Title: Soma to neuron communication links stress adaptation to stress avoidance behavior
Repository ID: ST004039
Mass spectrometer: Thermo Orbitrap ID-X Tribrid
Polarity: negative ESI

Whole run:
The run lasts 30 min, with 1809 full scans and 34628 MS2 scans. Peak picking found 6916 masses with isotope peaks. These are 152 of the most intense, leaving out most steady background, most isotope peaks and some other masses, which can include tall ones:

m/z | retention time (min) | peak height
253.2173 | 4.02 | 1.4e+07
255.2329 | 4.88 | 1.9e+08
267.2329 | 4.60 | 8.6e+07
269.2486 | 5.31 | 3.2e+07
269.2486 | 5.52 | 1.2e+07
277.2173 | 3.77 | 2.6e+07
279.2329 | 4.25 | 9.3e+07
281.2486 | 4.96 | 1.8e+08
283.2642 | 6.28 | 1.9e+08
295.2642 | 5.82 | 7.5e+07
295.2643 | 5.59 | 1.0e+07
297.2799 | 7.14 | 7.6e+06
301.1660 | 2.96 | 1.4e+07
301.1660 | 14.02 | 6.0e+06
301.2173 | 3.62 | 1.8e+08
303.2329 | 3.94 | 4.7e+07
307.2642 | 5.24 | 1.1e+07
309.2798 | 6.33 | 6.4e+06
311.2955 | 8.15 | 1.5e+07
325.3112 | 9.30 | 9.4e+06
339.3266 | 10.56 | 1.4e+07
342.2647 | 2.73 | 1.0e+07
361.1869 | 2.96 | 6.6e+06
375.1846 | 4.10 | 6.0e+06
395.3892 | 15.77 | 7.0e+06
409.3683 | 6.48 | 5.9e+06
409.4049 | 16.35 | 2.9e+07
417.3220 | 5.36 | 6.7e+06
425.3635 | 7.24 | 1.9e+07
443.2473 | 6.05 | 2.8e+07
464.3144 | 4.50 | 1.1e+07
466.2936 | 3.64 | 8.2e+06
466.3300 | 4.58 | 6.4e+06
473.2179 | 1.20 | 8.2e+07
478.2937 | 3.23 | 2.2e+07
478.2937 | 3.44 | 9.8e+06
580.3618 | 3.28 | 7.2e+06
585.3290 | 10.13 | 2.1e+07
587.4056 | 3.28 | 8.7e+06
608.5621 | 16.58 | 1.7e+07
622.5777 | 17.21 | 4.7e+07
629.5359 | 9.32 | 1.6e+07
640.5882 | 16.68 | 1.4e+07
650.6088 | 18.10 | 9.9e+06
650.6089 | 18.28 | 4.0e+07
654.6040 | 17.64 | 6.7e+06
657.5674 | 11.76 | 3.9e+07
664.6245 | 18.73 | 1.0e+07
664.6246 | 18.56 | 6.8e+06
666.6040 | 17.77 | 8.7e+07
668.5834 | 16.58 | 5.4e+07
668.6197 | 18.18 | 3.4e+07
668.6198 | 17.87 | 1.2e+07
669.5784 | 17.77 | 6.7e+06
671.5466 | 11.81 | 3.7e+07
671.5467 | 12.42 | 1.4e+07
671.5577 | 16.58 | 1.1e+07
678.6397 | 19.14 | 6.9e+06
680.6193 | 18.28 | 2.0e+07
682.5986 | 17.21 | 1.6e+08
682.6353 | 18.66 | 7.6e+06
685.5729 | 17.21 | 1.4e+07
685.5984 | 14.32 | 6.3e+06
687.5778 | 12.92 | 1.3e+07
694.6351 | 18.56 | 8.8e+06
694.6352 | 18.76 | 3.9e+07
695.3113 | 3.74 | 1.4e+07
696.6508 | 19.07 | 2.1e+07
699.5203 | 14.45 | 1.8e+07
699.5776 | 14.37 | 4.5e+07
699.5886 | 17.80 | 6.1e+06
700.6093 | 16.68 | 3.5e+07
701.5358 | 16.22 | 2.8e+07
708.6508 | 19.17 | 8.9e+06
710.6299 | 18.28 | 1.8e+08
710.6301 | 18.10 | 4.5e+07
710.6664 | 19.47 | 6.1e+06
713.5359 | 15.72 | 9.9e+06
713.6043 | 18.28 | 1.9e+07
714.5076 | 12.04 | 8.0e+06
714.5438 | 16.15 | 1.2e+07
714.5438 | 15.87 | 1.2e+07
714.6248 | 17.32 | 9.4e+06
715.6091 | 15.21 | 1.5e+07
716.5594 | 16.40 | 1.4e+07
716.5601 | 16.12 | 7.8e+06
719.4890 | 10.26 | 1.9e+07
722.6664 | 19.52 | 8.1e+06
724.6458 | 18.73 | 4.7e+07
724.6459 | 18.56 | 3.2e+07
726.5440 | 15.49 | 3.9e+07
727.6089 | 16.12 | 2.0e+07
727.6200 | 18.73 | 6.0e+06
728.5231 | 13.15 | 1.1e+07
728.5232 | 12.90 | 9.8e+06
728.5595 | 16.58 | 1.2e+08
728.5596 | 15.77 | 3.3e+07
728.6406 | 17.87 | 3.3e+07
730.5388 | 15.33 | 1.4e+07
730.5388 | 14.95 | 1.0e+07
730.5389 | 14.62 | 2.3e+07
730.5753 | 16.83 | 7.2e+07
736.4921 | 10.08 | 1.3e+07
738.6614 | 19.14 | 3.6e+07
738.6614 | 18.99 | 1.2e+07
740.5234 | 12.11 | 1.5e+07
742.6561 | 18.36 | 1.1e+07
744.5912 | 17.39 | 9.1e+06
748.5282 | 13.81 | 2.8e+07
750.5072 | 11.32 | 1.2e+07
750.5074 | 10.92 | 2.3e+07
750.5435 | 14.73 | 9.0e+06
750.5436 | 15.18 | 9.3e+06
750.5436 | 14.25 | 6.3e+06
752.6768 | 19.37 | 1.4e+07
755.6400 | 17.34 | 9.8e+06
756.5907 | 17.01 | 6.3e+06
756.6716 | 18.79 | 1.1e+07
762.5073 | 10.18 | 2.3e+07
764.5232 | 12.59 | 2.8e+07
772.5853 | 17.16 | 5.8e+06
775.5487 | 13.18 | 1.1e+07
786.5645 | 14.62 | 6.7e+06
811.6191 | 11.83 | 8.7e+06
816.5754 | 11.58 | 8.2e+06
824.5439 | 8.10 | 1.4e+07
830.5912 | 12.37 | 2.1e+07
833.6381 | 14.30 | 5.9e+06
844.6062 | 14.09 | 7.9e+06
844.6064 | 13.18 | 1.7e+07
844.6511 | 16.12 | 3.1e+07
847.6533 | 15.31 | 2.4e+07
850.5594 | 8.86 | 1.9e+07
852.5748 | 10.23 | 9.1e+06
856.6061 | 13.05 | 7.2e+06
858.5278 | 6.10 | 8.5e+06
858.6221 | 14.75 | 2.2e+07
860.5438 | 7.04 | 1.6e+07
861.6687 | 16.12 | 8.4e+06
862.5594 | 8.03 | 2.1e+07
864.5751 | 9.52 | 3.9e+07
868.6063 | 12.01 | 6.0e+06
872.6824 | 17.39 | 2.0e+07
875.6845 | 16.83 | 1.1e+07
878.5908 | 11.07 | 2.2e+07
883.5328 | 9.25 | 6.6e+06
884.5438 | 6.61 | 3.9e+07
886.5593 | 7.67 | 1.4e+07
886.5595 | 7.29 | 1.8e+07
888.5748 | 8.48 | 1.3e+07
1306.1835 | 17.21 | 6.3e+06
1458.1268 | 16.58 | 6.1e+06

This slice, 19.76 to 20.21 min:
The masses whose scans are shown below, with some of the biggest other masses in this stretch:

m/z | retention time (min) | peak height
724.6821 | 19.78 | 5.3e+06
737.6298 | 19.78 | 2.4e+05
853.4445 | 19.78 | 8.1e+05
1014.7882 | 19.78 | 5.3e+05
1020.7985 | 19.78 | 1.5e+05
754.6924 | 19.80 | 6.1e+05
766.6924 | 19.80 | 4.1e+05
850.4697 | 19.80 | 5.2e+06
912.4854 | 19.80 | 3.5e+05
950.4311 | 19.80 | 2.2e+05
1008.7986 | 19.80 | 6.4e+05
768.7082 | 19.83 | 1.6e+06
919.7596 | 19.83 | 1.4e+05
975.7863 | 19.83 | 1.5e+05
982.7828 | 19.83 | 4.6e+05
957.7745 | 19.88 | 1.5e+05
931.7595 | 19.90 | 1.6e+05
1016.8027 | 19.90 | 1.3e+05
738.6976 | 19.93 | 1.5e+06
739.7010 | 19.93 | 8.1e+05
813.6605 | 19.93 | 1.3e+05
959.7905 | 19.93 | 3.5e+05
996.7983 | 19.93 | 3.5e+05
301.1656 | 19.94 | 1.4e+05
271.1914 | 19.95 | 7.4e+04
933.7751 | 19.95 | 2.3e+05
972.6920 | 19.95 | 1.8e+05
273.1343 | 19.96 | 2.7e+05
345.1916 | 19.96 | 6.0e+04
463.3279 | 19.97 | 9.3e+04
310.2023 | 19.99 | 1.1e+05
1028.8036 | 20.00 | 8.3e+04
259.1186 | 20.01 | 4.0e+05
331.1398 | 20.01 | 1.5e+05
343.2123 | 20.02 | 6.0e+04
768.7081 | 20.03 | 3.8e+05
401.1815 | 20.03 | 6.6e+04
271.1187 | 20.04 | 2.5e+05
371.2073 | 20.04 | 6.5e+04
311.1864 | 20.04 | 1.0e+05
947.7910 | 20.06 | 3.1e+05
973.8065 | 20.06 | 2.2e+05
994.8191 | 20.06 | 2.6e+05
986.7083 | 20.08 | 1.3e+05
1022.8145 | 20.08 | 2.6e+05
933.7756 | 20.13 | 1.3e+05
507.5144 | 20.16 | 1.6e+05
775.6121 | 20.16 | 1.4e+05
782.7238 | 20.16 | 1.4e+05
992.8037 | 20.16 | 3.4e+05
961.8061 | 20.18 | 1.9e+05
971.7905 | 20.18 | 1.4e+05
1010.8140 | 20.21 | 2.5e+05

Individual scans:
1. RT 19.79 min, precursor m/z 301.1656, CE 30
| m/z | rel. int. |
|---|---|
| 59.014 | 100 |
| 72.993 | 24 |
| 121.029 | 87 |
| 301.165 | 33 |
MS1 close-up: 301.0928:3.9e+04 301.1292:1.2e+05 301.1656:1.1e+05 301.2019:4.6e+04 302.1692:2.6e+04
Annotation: Ion formula C15H25O6-; adduct and structure open. Confidence 0.96.
Peaks:
301.165 = C15H25O6- precursor
121.029 = C7H5O2-
72.993 = C2HO3-
59.014 = C2H3O2-

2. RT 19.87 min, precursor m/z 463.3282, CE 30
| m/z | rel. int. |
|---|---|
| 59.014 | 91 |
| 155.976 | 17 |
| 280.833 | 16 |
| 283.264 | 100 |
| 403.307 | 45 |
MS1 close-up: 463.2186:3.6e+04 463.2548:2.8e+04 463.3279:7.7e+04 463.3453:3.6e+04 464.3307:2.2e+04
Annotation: Tentative composition C24H47O8-. Another ion of the same compound would help confirm this. Confidence 0.83. The spectrum may be mixed.
Peaks:
403.307 = C22H43O6- (C2H4O2 lost)
283.264 = C18H35O2-
59.014 = C2H3O2-

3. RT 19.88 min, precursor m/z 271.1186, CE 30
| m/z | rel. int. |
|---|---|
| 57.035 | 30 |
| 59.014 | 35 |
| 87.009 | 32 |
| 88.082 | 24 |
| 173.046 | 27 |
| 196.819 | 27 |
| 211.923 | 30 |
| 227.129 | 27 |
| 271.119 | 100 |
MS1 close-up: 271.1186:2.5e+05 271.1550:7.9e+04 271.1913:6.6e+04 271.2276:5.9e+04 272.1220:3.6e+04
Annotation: Tentative composition C13H19O6-. Confidence 0.80.
Peaks:
271.119 = C13H19O6- precursor
227.129 = C12H19O4- (CO2 lost)
173.046 = C7H9O5- (C6H10O lost)
87.009 = C3H3O3-
59.014 = C2H3O2-
57.035 = C3H5O-

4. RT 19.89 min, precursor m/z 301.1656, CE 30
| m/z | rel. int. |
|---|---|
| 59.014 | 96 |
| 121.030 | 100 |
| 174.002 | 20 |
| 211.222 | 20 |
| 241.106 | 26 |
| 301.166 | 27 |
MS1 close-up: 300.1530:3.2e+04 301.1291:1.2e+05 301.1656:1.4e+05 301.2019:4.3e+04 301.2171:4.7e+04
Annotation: Tentative composition C15H25O6-. Confidence 0.85. The spectrum may be mixed.
Peaks:
301.166 = C15H25O6- precursor
121.030 = C7H5O2-
59.014 = C2H3O2-

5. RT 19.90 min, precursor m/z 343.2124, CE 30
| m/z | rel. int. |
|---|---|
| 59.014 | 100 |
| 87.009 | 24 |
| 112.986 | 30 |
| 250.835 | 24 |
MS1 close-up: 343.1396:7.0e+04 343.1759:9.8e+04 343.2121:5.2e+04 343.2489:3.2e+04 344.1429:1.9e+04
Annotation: Ion formula C18H31O6-; adduct and structure open. Confidence 0.95.
Peaks:
87.009 = C3H3O3-
59.014 = C2H3O2-

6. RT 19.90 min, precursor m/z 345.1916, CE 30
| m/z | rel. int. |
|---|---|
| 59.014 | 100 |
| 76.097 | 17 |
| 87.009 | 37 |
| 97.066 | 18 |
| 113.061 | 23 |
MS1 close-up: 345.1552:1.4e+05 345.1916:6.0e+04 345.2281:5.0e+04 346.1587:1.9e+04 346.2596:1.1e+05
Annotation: Ion formula C17H29O7-; adduct and structure open. Confidence 0.97.
Peaks:
113.061 = C6H9O2-
97.066 = C6H9O-
87.009 = C3H3O3-
59.014 = C2H3O2-

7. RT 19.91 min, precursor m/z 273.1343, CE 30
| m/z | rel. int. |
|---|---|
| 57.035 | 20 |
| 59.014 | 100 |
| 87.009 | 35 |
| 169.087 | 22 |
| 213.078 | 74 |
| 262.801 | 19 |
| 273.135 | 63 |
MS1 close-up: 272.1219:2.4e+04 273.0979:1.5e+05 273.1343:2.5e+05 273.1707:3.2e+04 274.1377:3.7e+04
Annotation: Ion formula C13H21O6-; adduct and structure open. Confidence 1.00.
Peaks:
273.135 = C13H21O6- precursor
213.078 = C10H13O5- (C3H8O lost)
169.087 = C9H13O3-
87.009 = C3H3O3-
59.014 = C2H3O2-
57.035 = C3H5O-

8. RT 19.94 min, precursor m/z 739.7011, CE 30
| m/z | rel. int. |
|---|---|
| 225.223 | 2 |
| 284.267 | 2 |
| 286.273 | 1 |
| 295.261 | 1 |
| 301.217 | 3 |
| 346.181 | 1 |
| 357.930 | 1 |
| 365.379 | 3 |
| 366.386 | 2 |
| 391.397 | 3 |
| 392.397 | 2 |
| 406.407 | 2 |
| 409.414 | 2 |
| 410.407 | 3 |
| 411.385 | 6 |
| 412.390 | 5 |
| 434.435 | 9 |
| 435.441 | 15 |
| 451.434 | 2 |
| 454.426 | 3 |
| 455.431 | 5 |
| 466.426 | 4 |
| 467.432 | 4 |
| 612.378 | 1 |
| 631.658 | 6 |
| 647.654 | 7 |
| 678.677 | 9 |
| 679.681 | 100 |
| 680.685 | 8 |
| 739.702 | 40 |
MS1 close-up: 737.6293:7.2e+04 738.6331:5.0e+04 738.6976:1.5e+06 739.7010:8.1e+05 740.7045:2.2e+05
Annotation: Ion formula C46H92NO5-; adduct and structure open. What was isolated is the M+1 isotope of that ion.

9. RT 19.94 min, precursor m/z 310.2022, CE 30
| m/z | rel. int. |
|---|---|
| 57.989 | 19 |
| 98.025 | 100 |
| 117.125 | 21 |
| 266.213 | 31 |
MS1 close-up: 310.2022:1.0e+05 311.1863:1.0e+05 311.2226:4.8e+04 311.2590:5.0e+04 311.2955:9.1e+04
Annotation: Ion formula C17H28NO4-; adduct and structure open. Confidence 0.92.
Peaks:
266.213 = C16H28NO2- (CO2 lost)
98.025 = C4H4NO2-

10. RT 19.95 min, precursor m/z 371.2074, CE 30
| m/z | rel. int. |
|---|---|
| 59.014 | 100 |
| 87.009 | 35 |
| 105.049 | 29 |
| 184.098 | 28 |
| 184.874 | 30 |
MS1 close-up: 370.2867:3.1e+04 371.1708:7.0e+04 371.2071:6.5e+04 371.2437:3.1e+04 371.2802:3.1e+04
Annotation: Ion formula C19H31O7-; adduct and structure open. Confidence 0.94.
Peaks:
87.009 = C3H3O3-
59.014 = C2H3O2-

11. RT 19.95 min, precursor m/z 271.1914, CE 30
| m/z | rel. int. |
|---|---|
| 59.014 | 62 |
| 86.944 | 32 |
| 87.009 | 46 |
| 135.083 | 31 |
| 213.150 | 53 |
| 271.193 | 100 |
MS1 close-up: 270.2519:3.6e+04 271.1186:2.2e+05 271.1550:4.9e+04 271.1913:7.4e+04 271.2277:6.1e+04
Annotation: Ion formula C15H27O4-; adduct and structure open. Confidence 0.98.
Peaks:
271.193 = C15H27O4- precursor
213.150 = C12H21O3- (C3H6O lost)
87.009 = C3H3O3-
59.014 = C2H3O2-

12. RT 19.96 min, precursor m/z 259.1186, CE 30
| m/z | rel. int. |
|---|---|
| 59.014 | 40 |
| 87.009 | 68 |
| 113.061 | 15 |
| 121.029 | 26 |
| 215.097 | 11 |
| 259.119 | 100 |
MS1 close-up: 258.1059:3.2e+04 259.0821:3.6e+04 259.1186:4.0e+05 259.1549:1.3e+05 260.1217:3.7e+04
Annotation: Ion C12H19O6-, likely [M-H]- of C12H20O6; structure open. Confidence 0.70.
Peaks:
259.119 = C12H19O6- precursor
121.029 = C7H5O2-
113.061 = C6H9O2-
87.009 = C3H3O3-
59.014 = C2H3O2-

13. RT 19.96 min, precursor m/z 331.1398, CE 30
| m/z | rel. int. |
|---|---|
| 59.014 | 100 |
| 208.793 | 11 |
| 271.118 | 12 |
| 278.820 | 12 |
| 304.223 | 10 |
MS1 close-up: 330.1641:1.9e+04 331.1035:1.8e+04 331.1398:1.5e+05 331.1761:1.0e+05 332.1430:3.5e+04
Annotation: Ion formula C15H23O8-; adduct and structure open. Confidence 0.92.
Peaks:
59.014 = C2H3O2-

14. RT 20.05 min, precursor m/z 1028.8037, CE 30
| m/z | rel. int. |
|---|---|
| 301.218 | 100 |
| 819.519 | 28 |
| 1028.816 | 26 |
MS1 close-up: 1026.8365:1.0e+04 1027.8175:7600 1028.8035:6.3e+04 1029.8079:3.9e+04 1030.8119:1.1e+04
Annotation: Tentative composition C60H112NNaO8P-. Another ion of the same compound would help confirm this. Confidence 0.59.
Peaks:
301.218 = C20H29O2-

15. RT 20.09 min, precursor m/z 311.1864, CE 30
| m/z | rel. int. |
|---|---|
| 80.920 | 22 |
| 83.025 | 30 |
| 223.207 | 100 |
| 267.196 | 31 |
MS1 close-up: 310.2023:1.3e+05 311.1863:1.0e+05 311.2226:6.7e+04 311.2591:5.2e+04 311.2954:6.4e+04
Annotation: [M-H]- of C17H28O5; best candidate, uncertain: COC(C)(C)CCCC(C)CC=C(C(=O)O)C(C)=CC(=O)O. Confidence 0.52. The spectrum may be mixed.
Possible structures for C17H28O5 [M-H]- (probability):
52% COC(C)(C)CCCC(C)CC=C(C(=O)O)C(C)=CC(=O)O
7% 5-oxo-2-(1-oxododecan-2-yl)oxolane-2-carboxylic acid, CCCCCCCCCCC(C=O)C1(C(=O)O)CCC(=O)O1
41% other
Peaks:
223.207 = C15H27O- (C2O4 lost)

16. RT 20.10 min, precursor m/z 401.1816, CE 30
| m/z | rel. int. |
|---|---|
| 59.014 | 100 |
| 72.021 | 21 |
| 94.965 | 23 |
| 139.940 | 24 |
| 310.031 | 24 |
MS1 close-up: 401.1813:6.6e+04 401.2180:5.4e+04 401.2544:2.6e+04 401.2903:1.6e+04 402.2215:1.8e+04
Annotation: Ion formula C19H29O9-; adduct and structure open. This scan alone may not settle the call. Confidence 0.92. The spectrum may be mixed.
Peaks:
59.014 = C2H3O2-

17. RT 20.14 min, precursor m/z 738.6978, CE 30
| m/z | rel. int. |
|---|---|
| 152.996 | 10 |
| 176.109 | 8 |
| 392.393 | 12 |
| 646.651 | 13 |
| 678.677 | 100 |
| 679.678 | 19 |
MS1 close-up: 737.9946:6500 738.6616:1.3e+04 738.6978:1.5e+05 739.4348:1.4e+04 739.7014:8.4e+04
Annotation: Lipid Cer 44:0;O2 (C44H89NO3, [M+CH3COO]-); chains and positions are not fixed. Confidence 0.98.
Peaks:
678.677 = C44H88NO3- (C2H4O2 lost)
646.651 = C43H84NO2- (C3H8O3 lost)
176.109 = C11H14NO-

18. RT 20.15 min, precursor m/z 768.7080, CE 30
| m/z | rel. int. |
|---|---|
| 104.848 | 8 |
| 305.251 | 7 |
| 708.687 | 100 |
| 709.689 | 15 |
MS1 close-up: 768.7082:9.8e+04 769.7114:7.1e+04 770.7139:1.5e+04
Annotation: Ion formula C47H94NO6-; adduct and structure open. Confidence 0.96. Likely class: Sphingolipids.
Peaks:
708.687 = C45H90NO4- (C2H4O2 lost)

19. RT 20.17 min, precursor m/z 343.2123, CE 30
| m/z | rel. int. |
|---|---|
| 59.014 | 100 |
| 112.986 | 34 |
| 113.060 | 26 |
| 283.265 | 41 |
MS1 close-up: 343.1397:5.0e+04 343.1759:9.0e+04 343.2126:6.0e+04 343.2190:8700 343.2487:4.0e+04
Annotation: Ion formula C18H31O6-; adduct and structure open. Confidence 0.97.
Peaks:
113.060 = C6H9O2-
59.014 = C2H3O2-

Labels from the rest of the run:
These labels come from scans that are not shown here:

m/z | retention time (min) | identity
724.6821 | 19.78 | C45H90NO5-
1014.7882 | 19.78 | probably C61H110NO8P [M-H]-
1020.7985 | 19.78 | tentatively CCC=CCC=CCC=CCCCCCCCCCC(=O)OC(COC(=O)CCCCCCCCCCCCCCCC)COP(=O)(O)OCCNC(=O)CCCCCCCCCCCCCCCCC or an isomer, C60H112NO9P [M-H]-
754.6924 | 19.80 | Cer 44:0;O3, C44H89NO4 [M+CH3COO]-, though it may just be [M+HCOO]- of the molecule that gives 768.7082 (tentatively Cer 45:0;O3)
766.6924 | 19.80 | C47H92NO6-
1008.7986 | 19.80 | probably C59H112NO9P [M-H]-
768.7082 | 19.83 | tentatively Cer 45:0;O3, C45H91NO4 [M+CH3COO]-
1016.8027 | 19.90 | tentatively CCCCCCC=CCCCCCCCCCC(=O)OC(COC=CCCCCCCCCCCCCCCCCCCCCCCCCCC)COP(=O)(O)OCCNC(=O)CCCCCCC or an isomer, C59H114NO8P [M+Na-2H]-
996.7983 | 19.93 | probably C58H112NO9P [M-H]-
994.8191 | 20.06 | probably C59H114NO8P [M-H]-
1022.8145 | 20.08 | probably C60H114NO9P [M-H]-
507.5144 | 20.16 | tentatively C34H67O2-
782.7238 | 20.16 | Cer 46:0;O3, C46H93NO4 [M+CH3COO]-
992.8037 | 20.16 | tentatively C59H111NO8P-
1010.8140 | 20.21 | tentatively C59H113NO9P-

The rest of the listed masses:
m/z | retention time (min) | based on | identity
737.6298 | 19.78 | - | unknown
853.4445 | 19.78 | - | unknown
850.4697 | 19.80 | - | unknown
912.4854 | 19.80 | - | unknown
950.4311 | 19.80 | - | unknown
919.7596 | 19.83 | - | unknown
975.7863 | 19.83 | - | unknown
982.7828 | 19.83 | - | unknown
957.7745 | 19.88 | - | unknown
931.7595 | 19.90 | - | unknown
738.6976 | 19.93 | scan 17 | Cer 44:0;O2, C44H89NO3 [M+CH3COO]-
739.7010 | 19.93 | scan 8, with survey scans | probably an isotope peak of 738.6976
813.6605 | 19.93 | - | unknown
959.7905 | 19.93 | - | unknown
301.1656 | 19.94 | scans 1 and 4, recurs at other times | C15H25O6- (perhaps background, or a peak's tail)
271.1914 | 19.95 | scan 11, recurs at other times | C15H27O4- (perhaps background, or a peak's tail)
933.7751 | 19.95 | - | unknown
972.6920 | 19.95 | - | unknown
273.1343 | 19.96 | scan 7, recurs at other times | C13H21O6- (perhaps background, or a peak's tail)
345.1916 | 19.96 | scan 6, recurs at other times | C17H29O7- (perhaps background, or a peak's tail)
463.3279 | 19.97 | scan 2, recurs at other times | tentatively C24H47O8- (the spectrum may be mixed) (perhaps background, or a peak's tail)
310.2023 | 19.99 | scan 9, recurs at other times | C17H28NO4- (perhaps background, or a peak's tail)
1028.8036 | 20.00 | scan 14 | tentatively C60H112NNaO8P-
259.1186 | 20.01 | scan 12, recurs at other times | probably C12H20O6 [M-H]- (perhaps background, or a peak's tail)
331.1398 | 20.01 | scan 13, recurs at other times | C15H23O8- (perhaps background, or a peak's tail)
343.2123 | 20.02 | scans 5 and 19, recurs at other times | C18H31O6- (perhaps background, or a peak's tail)
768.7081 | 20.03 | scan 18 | C47H94NO6-
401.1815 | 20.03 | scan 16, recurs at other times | probably C19H29O9- (the spectrum may be mixed) (perhaps background, or a peak's tail)
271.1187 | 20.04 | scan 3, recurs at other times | tentatively C13H19O6- (perhaps background, or a peak's tail)
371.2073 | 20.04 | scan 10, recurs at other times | C19H31O7- (perhaps background, or a peak's tail)
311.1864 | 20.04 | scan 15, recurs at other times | tentatively COC(C)(C)CCCC(C)CC=C(C(=O)O)C(C)=CC(=O)O, C17H28O5 [M-H]- (the spectrum may be mixed) (perhaps background, or a peak's tail)
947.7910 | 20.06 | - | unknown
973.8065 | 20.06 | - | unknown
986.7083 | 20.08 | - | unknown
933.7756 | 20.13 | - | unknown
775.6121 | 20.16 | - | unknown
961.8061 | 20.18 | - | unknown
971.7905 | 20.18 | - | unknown